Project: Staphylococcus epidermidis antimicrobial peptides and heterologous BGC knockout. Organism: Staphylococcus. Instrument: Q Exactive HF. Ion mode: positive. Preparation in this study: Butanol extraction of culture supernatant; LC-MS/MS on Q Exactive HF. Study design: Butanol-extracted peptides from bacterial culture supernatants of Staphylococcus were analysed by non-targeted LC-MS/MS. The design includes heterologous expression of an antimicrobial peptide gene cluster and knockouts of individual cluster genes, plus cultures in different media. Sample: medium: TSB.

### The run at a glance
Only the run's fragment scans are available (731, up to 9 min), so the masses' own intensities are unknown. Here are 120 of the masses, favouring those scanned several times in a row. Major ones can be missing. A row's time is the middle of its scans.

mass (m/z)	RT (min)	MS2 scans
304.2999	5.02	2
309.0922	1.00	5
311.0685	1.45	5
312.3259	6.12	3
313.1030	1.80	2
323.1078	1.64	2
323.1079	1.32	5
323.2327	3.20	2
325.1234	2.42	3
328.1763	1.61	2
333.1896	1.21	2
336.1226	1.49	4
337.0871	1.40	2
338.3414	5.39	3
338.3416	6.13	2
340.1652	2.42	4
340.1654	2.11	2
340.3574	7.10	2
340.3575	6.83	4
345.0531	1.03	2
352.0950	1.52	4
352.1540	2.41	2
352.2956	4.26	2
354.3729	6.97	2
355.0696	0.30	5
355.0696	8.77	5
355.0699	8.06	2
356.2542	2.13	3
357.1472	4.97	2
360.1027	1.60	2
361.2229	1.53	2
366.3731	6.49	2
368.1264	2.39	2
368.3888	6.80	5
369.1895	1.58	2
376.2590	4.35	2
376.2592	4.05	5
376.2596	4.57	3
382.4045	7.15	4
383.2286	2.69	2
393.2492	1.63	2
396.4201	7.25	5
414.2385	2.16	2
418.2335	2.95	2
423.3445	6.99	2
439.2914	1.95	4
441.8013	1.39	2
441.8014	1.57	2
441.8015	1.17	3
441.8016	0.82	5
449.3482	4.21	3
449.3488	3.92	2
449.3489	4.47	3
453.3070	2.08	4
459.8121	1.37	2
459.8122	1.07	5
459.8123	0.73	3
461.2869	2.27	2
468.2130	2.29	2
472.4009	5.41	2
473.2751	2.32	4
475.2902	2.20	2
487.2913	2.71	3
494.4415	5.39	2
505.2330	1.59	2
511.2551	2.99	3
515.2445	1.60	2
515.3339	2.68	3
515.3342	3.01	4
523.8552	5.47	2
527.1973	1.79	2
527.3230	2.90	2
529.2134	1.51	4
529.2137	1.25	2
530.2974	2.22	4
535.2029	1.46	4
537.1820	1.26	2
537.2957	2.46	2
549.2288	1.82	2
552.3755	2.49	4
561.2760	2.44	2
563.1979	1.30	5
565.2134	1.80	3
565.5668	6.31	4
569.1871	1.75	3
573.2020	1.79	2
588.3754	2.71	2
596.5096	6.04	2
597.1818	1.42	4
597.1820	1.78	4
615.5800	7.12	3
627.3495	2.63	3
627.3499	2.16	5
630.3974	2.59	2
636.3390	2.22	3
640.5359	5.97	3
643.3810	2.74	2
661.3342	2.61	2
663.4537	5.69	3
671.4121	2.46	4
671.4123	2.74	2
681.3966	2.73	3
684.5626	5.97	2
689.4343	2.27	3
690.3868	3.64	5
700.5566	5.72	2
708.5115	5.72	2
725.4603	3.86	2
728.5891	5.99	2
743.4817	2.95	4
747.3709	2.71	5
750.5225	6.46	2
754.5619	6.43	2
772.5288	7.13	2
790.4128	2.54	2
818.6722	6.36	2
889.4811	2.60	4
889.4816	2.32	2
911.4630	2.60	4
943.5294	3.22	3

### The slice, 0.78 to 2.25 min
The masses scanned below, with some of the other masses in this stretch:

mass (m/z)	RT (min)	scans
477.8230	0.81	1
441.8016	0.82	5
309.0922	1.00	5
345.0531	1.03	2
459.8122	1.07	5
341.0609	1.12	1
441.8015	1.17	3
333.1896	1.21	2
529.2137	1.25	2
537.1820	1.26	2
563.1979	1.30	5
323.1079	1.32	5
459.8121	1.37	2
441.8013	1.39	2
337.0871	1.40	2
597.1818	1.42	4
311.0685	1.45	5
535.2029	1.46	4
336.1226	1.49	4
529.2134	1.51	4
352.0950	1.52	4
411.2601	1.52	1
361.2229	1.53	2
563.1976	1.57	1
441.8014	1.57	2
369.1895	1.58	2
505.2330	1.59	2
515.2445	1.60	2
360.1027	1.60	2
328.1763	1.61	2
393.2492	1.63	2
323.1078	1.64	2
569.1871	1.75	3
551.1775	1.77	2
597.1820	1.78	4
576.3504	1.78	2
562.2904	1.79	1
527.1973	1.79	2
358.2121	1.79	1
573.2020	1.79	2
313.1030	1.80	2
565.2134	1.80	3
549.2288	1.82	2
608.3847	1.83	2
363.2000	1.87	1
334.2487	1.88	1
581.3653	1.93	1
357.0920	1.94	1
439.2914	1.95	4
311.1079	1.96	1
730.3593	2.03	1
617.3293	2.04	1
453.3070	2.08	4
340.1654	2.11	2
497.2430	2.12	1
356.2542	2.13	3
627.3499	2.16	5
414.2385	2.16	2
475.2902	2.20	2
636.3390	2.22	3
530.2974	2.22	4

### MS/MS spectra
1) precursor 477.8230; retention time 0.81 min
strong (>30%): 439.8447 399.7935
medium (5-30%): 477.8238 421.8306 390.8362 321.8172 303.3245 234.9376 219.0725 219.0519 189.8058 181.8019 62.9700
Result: Reads as inorganic or metal-containing ion.

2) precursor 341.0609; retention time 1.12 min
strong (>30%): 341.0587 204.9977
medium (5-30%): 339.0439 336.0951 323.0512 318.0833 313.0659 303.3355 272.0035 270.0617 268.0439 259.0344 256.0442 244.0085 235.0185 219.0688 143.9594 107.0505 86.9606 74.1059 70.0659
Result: Neutral losses: H2O to 323.0512, CO to 313.0659.

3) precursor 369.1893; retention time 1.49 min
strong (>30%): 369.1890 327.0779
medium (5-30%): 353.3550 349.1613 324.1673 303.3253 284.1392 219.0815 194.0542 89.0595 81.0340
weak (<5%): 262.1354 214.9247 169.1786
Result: Low-mass fragments fit 89.0595 C4H9O2+, 81.0340 C5H5O+.

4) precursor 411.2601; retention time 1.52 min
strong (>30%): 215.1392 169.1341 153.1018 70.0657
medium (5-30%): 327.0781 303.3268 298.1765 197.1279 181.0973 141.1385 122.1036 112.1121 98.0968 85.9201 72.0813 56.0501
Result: C20H35N4O5+; most likely C20H34N4O5 as [M+H]+. No structure assigned.
Peak assignments:
56.0501 = C3H6N+
70.0657 = C4H8N+
72.0813 = C4H10N+
98.0968 = C6H12N+
112.1121 = C7H14N+
141.1385 = C8H17N2+
153.1018 = C8H13N2O+
169.1341 = C9H17N2O+
181.0973 = C9H13N2O2+
215.1392 = C10H19N2O3+ loss of C10H16N2O2
298.1765 = C14H24N3O4+ loss of C6H11NO

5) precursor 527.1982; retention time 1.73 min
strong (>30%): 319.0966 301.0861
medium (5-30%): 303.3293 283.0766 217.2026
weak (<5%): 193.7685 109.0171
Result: Tentative formulas, best first: C22H31N4O11+ 0.08.

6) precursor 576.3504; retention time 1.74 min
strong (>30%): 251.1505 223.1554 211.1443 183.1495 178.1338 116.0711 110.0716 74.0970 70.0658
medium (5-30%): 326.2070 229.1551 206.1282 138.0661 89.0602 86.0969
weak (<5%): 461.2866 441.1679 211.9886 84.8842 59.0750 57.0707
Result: C28H46N7O6+; most likely C28H45N7O6 as [M+H]+. No structure assigned.
Peak assignments:
57.0707 = C4H9+
70.0658 = C4H8N+
74.0970 = C4H12N+
86.0969 = C5H12N+
110.0716 = C5H8N3+
116.0711 = C5H10NO2+
138.0661 = C6H8N3O+
178.1338 = C10H16N3+
183.1495 = C10H19N2O+
211.1443 = C11H19N2O2+
229.1551 = C11H21N2O3+
326.2070 = C14H26N6O3+•

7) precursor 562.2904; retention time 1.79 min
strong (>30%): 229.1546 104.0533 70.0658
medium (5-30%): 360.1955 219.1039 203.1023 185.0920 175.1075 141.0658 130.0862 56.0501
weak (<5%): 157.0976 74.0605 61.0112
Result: C24H44N5O8S+; most likely C24H43N5O8S as [M+H]+. No structure assigned.
Peak assignments:
56.0501 = C3H6N+
70.0658 = C4H8N+
74.0605 = C3H8NO+
104.0533 = C4H10NS+
130.0862 = C6H12NO2+
141.0658 = C6H9N2O2+
157.0976 = C7H13N2O2+
175.1075 = C7H15N2O3+
185.0920 = C8H13N2O3+
203.1023 = C8H15N2O4+
229.1546 = C11H21N2O3+
360.1955 = C16H30N3O4S+
Candidates for C24H43N5O8S [M+H]+, with the chance of each:
CSCCC(NC(=O)C(NC(=O)C(N)C(C)O)C(C)O)C(=O)N1CCCC1C(=O)NC(CC(C)C)C(=O)O (in silico), p=0.07
CCC(C)C(NC(=O)C1CCCN1C(=O)C(CCSC)NC(=O)C(NC(=O)C(N)C(C)O)C(C)O)C(=O)O (in silico), p=0.05
not listed, p=0.88

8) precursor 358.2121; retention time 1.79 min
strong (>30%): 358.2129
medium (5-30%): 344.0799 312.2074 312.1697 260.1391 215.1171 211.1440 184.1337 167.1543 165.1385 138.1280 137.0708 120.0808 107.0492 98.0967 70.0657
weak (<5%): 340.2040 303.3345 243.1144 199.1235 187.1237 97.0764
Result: Best ion formula, uncertain: C20H28N3O3+.
Peak assignments:
70.0657 = C4H8N+
97.0764 = C5H9N2+
98.0967 = C6H12N+
107.0492 = C7H7O+
120.0808 = C8H10N+
137.0708 = C7H9N2O+
138.1280 = C9H16N+
165.1385 = C10H17N2+ loss of C10H11NO3
167.1543 = C10H19N2+ loss of C10H9NO3
184.1337 = C10H18NO2+ loss of C10H10N2O
187.1237 = C12H15N2+ loss of C8H13NO3
199.1235 = C13H15N2+ loss of C7H13NO3
211.1440 = C11H19N2O2+ loss of C9H9NO
243.1144 = C14H15N2O2+ loss of C6H13NO
260.1391 = C14H18N3O2+ loss of C6H10O
312.2074 = C19H26N3O+ loss of CH2O2
358.2129 = C20H28N3O3+ (precursor)

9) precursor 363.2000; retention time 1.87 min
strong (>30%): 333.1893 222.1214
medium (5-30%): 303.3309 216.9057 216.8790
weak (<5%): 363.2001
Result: Best ion formula, uncertain: C16H28N4NaO4+. Class: Carboxylic acids and derivatives.
Peak assignments:
222.1214 = C9H17N3NaO2+ loss of C7H11NO2
363.2001 = C16H28N4NaO4+ (precursor)

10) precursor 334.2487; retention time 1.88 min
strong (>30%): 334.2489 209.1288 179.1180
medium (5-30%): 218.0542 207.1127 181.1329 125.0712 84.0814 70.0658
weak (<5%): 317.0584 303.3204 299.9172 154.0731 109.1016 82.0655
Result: Ion C19H32N3O2+; neutral C19H31N3O2, RDBE 6; structure open.
Peak assignments:
70.0658 = C4H8N+
84.0814 = C5H10N+
109.1016 = C8H13+
125.0712 = C6H9N2O+
179.1180 = C10H15N2O+ loss of C9H17NO
207.1127 = C11H15N2O2+ loss of C8H17N
209.1288 = C11H17N2O2+ loss of C8H15N
334.2489 = C19H32N3O2+ (precursor)

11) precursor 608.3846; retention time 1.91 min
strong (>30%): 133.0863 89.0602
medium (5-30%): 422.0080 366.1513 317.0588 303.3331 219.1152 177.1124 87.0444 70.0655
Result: [M+NH4]+ of C26H54O14: HO-PEG13-OH, OCCOCCOCCOCCOCCOCCOCCOCCOCCOCCOCCOCCOCCO.
Peak assignments:
87.0444 = C4H7O2+
89.0602 = C4H9O2+ (*CCOCCO)
133.0863 = C6H13O3+ (*CCOCCOCCO)
177.1124 = C8H17O4+ (*CCOCCOCCOCCO)
Candidates for C26H54O14 [M+NH4]+, with the chance of each:
HO-PEG13-OH, OCCOCCOCCOCCOCCOCCOCCOCCOCCOCCOCCOCCOCCO, p=0.94
not listed, p=0.06

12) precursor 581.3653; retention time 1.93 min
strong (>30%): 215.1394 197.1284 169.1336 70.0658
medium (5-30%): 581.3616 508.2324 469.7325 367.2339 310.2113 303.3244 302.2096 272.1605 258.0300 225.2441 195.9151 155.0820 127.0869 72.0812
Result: [M+H]+ of C28H48N6O7; a weak lead is CC(C)CC(NC(=O)C(NC(=O)C1CCCN1)C(C)C)C(=O)NCC(=O)N1CCCC1C(=O)NC(C(=O)O)C(C)C or something close to it.
Peak assignments:
70.0658 = C4H8N+
72.0812 = C4H10N+
127.0869 = C6H11N2O+
155.0820 = C7H11N2O2+
169.1336 = C9H17N2O+
197.1284 = C10H17N2O2+
215.1394 = C10H19N2O3+
272.1605 = C12H22N3O4+
303.3244 = C15H39N6+
367.2339 = C18H31N4O4+
581.3616 = C28H49N6O7+ (precursor)
Candidates for C28H48N6O7 [M+H]+, with the chance of each:
CC(C)CC(NC(=O)C(NC(=O)C1CCCN1)C(C)C)C(=O)NCC(=O)N1CCCC1C(=O)NC(C(=O)O)C(C)C, p=0.42
not listed, p=0.58

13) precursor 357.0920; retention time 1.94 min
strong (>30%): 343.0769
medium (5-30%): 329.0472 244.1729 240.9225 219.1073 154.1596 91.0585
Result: Low-mass fragments fit 154.1596 C10H20N+. Tentative formulas, best first: C14H22BrN4O2+ 0.09.

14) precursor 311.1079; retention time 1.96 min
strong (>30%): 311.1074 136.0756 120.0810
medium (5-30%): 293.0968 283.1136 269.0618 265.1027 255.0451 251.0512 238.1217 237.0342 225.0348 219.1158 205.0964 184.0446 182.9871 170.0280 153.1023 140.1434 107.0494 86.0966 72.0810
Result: Neutral losses: CO to 283.1136, C3H6 to 269.0618, CH2O2 to 265.1027, C4H8 to 255.0451. Tentative formulas, best first: C10H19N2O9+ 0.56. Top candidate: [M+H]+ of C10H18N2O9. Under C10H19N2O9+: assigned product ions: 283.1136 C9H19N2O8+, 269.0618 C7H13N2O9+, 251.0512 C7H11N2O8+, 153.1023 C8H13N2O+, 136.0756 C8H10NO+, 120.0810 C8H10N+, 107.0494 C7H7O+, 86.0966 C5H12N+, 72.0810 C4H10N+.

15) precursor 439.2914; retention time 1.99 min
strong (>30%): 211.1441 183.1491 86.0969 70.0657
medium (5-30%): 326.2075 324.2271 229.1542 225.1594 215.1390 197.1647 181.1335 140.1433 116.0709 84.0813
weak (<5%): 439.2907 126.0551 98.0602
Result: C22H39N4O5+; most likely C22H38N4O5 as [M+H]+. No structure assigned.
Peak assignments:
70.0657 = C4H8N+
84.0813 = C5H10N+
86.0969 = C5H12N+
98.0602 = C5H8NO+
116.0709 = C5H10NO2+
140.1433 = C9H18N+
181.1335 = C10H17N2O+
183.1491 = C10H19N2O+
197.1647 = C11H21N2O+
211.1441 = C11H19N2O2+
215.1390 = C10H19N2O3+
225.1594 = C12H21N2O2+
326.2075 = C16H28N3O4+ loss of C6H11NO
439.2907 = C22H39N4O5+ (precursor)
Candidates for C22H38N4O5 [M+H]+, with the chance of each:
CC(C)CC(N)C(=O)N1CCCC1C(=O)N1CCCC1C(=O)NC(CC(C)C)C(=O)O, p=0.04
CCC(C)C(NC(=O)C1CCCN1C(=O)C1CCCN1C(=O)C(N)CC(C)C)C(=O)O (in silico), p=0.04
CCC(C)C(N)C(=O)N1CCCC1C(=O)N1CCCC1C(=O)NC(C(=O)O)C(C)CC (in silico), p=0.03
CCC(C)C(N)C(=O)N1CCCC1C(=O)N1CCCC1C(=O)NC(CC(C)C)C(=O)O (in silico), p=0.03
not listed, p=0.86

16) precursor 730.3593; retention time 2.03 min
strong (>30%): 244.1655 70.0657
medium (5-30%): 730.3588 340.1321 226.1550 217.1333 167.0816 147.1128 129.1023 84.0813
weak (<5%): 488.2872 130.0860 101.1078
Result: C35H52N7O8S+; most likely C35H51N7O8S as [M+H]+. No structure assigned.
Peak assignments:
70.0657 = C4H8N+
84.0813 = C5H10N+
129.1023 = C6H13N2O+
130.0860 = C6H12NO2+
147.1128 = C6H15N2O2+
167.0816 = C8H11N2O2+
217.1333 = C13H17N2O+
226.1550 = C11H20N3O2+
244.1655 = C11H22N3O3+
730.3588 = C35H52N7O8S+ (precursor)

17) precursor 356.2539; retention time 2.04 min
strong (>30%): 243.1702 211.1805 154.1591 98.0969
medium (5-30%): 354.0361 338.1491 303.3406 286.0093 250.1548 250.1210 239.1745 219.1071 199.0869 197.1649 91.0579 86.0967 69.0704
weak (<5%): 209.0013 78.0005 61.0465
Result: C18H34N3O4+; most likely C18H33N3O4 as [M+H]+. No structure assigned.
Peak assignments:
69.0704 = C5H9+
86.0967 = C5H12N+
98.0969 = C6H12N+
154.1591 = C10H20N+
197.1649 = C11H21N2O+ loss of C7H13NO3
211.1805 = C12H23N2O+ loss of C6H11NO3
243.1702 = C12H23N2O3+ loss of C6H11NO

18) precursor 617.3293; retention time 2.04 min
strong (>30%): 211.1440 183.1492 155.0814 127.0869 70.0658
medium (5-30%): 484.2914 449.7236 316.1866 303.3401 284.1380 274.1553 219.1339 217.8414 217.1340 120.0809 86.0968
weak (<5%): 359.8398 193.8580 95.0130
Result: C30H45N6O8+; most likely C30H44N6O8 as [M+H]+. No structure assigned.
Peak assignments:
70.0658 = C4H8N+
86.0968 = C5H12N+
95.0130 = C5H3O2+
120.0809 = C8H10N+
127.0869 = C6H11N2O+
155.0814 = C7H11N2O2+
183.1492 = C10H19N2O+
211.1440 = C11H19N2O2+
217.1340 = C13H17N2O+
219.1339 = C9H19N2O4+
274.1553 = C15H20N3O2+
484.2914 = C25H42NO8+ loss of C5H3N5
Candidates for C30H44N6O8 [M+H]+, with the chance of each:
CC(C)CC(NC(=O)C1CCCN1C(=O)C(Cc1ccccc1)NC(=O)C1CCCN1C(=O)CN)C(=O)NC(CO)C(=O)O (in silico), p=0.08
CCC(C)C(NC(=O)C1CCCN1C(=O)C(Cc1ccccc1)NC(=O)C1CCCN1C(=O)CN)C(=O)NC(CO)C(=O)O (in silico), p=0.08
not listed, p=0.84

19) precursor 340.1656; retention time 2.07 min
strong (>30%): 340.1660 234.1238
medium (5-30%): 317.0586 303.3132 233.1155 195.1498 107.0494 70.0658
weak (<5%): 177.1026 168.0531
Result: C19H22N3O3+; most likely C19H21N3O3 as [M+H]+. No structure assigned.
Peak assignments:
70.0658 = C4H8N+
107.0494 = C7H7O+
177.1026 = C10H13N2O+ loss of C9H9NO2
234.1238 = C12H16N3O2+ loss of C7H6O
340.1660 = C19H22N3O3+ (precursor)

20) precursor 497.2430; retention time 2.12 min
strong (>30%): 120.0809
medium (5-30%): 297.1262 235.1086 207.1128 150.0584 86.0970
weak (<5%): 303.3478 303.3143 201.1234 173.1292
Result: C23H37N4O6S+; most likely C23H36N4O6S as [M+H]+. No structure assigned.
Peak assignments:
86.0970 = C5H12N+
120.0809 = C8H10N+
150.0584 = C5H12NO2S+
201.1234 = C9H17N2O3+
207.1128 = C11H15N2O2+
235.1086 = C12H15N2O3+
Candidates for C23H36N4O6S [M+H]+, with the chance of each:
CSCCC(NC(=O)C(Cc1ccccc1)NC(=O)C(CO)NC(=O)C(N)CC(C)C)C(=O)O (in silico), p=0.17
CCC(C)C(N)C(=O)NC(CO)C(=O)NC(Cc1ccccc1)C(=O)NC(CCSC)C(=O)O (in silico), p=0.06
not listed, p=0.77

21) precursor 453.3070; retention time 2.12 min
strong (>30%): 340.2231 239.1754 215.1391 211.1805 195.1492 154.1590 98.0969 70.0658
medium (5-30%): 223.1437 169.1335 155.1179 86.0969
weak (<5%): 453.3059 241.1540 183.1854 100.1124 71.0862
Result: C23H41N4O5+; most likely C23H40N4O5 as [M+H]+. No structure assigned.
Peak assignments:
70.0658 = C4H8N+
86.0969 = C5H12N+
98.0969 = C6H12N+
154.1590 = C10H20N+
155.1179 = C8H15N2O+
169.1335 = C9H17N2O+
183.1854 = C11H23N2+
195.1492 = C11H19N2O+
211.1805 = C12H23N2O+
215.1391 = C10H19N2O3+
223.1437 = C12H19N2O2+
239.1754 = C13H23N2O2+
340.2231 = C17H30N3O4+ loss of C6H11NO
453.3059 = C23H41N4O5+ (precursor)

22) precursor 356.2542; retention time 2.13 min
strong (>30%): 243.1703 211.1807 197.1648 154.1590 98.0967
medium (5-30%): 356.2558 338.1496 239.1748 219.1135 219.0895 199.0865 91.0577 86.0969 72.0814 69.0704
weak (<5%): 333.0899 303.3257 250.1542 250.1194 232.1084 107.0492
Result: C18H34N3O4+; most likely C18H33N3O4 as [M+H]+. No structure assigned.
Peak assignments:
69.0704 = C5H9+
72.0814 = C4H10N+
86.0969 = C5H12N+
98.0967 = C6H12N+
107.0492 = C7H7O+
154.1590 = C10H20N+
197.1648 = C11H21N2O+ loss of C7H13NO3
211.1807 = C12H23N2O+ loss of C6H11NO3
243.1703 = C12H23N2O3+ loss of C6H11NO
356.2558 = C18H34N3O4+ (precursor)

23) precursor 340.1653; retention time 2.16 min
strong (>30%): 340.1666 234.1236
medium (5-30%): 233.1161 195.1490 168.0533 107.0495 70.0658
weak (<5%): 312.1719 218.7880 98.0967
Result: C19H22N3O3+; most likely C19H21N3O3 as [M+H]+. No structure assigned.
Peak assignments:
70.0658 = C4H8N+
98.0967 = C6H12N+
107.0495 = C7H7O+
233.1161 = C12H15N3O2+•
234.1236 = C12H16N3O2+ loss of C7H6O
340.1666 = C19H22N3O3+ (precursor)

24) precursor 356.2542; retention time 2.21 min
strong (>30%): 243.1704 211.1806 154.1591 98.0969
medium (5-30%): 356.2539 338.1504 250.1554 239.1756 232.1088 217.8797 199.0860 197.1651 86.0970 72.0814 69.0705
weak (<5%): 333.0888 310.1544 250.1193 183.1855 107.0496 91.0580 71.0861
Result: C18H34N3O4+; most likely C18H33N3O4 as [M+H]+. No structure assigned. Class: Carboxylic acids and derivatives.
Peak assignments:
69.0705 = C5H9+
71.0861 = C5H11+
72.0814 = C4H10N+
86.0970 = C5H12N+
98.0969 = C6H12N+
107.0496 = C7H7O+
154.1591 = C10H20N+
197.1651 = C11H21N2O+ loss of C7H13NO3
211.1806 = C12H23N2O+ loss of C6H11NO3
239.1756 = C13H23N2O2+ loss of C5H11NO2
243.1704 = C12H23N2O3+ loss of C6H11NO
356.2539 = C18H34N3O4+ (precursor)

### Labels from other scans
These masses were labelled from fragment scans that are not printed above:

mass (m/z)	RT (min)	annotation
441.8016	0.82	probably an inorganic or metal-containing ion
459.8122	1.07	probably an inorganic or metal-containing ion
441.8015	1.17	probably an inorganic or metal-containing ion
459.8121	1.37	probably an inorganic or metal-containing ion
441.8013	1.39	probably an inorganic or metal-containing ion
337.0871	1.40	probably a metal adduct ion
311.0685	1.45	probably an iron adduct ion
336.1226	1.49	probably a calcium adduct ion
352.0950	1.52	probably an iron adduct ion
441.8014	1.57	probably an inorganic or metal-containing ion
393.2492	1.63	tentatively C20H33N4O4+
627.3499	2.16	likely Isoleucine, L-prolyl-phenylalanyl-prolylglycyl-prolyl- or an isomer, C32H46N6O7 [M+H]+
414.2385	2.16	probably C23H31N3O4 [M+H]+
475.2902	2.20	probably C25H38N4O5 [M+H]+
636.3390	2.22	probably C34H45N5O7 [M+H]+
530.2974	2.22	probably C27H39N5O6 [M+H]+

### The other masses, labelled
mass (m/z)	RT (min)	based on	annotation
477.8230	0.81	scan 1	probably an inorganic or metal-containing ion
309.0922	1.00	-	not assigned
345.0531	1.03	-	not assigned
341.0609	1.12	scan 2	not assigned
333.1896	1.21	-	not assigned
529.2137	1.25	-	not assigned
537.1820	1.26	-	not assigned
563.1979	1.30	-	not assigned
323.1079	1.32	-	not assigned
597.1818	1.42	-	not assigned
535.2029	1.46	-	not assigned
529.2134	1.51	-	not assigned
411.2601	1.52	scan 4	probably C20H34N4O5 [M+H]+
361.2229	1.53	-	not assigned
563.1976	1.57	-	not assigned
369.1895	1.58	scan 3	not assigned
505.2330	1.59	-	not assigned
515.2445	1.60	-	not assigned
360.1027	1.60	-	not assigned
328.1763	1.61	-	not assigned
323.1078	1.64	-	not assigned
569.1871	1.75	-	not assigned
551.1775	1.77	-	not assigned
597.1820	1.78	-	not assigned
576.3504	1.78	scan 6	probably C28H45N7O6 [M+H]+
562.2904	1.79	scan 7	probably C24H43N5O8S [M+H]+
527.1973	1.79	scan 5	not assigned
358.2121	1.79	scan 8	tentatively C20H28N3O3+
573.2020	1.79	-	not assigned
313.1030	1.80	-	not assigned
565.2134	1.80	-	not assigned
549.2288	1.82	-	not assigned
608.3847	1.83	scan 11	HO-PEG13-OH, C26H54O14 [M+NH4]+, usually a lab contaminant
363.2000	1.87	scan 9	tentatively C16H28N4NaO4+
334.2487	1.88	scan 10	C19H32N3O2+
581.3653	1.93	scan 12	tentatively CC(C)CC(NC(=O)C(NC(=O)C1CCCN1)C(C)C)C(=O)NCC(=O)N1CCCC1C(=O)NC(C(=O)O)C(C)C or an isomer, C28H48N6O7 [M+H]+
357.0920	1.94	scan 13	not assigned
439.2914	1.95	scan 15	probably C22H38N4O5 [M+H]+
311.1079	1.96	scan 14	not assigned
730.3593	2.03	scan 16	probably C35H51N7O8S [M+H]+
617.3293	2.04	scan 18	probably C30H44N6O8 [M+H]+
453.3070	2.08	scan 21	probably C23H40N4O5 [M+H]+
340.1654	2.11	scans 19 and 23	probably C19H21N3O3 [M+H]+
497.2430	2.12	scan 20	probably C23H36N4O6S [M+H]+
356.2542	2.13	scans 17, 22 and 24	probably C18H33N3O4 [M+H]+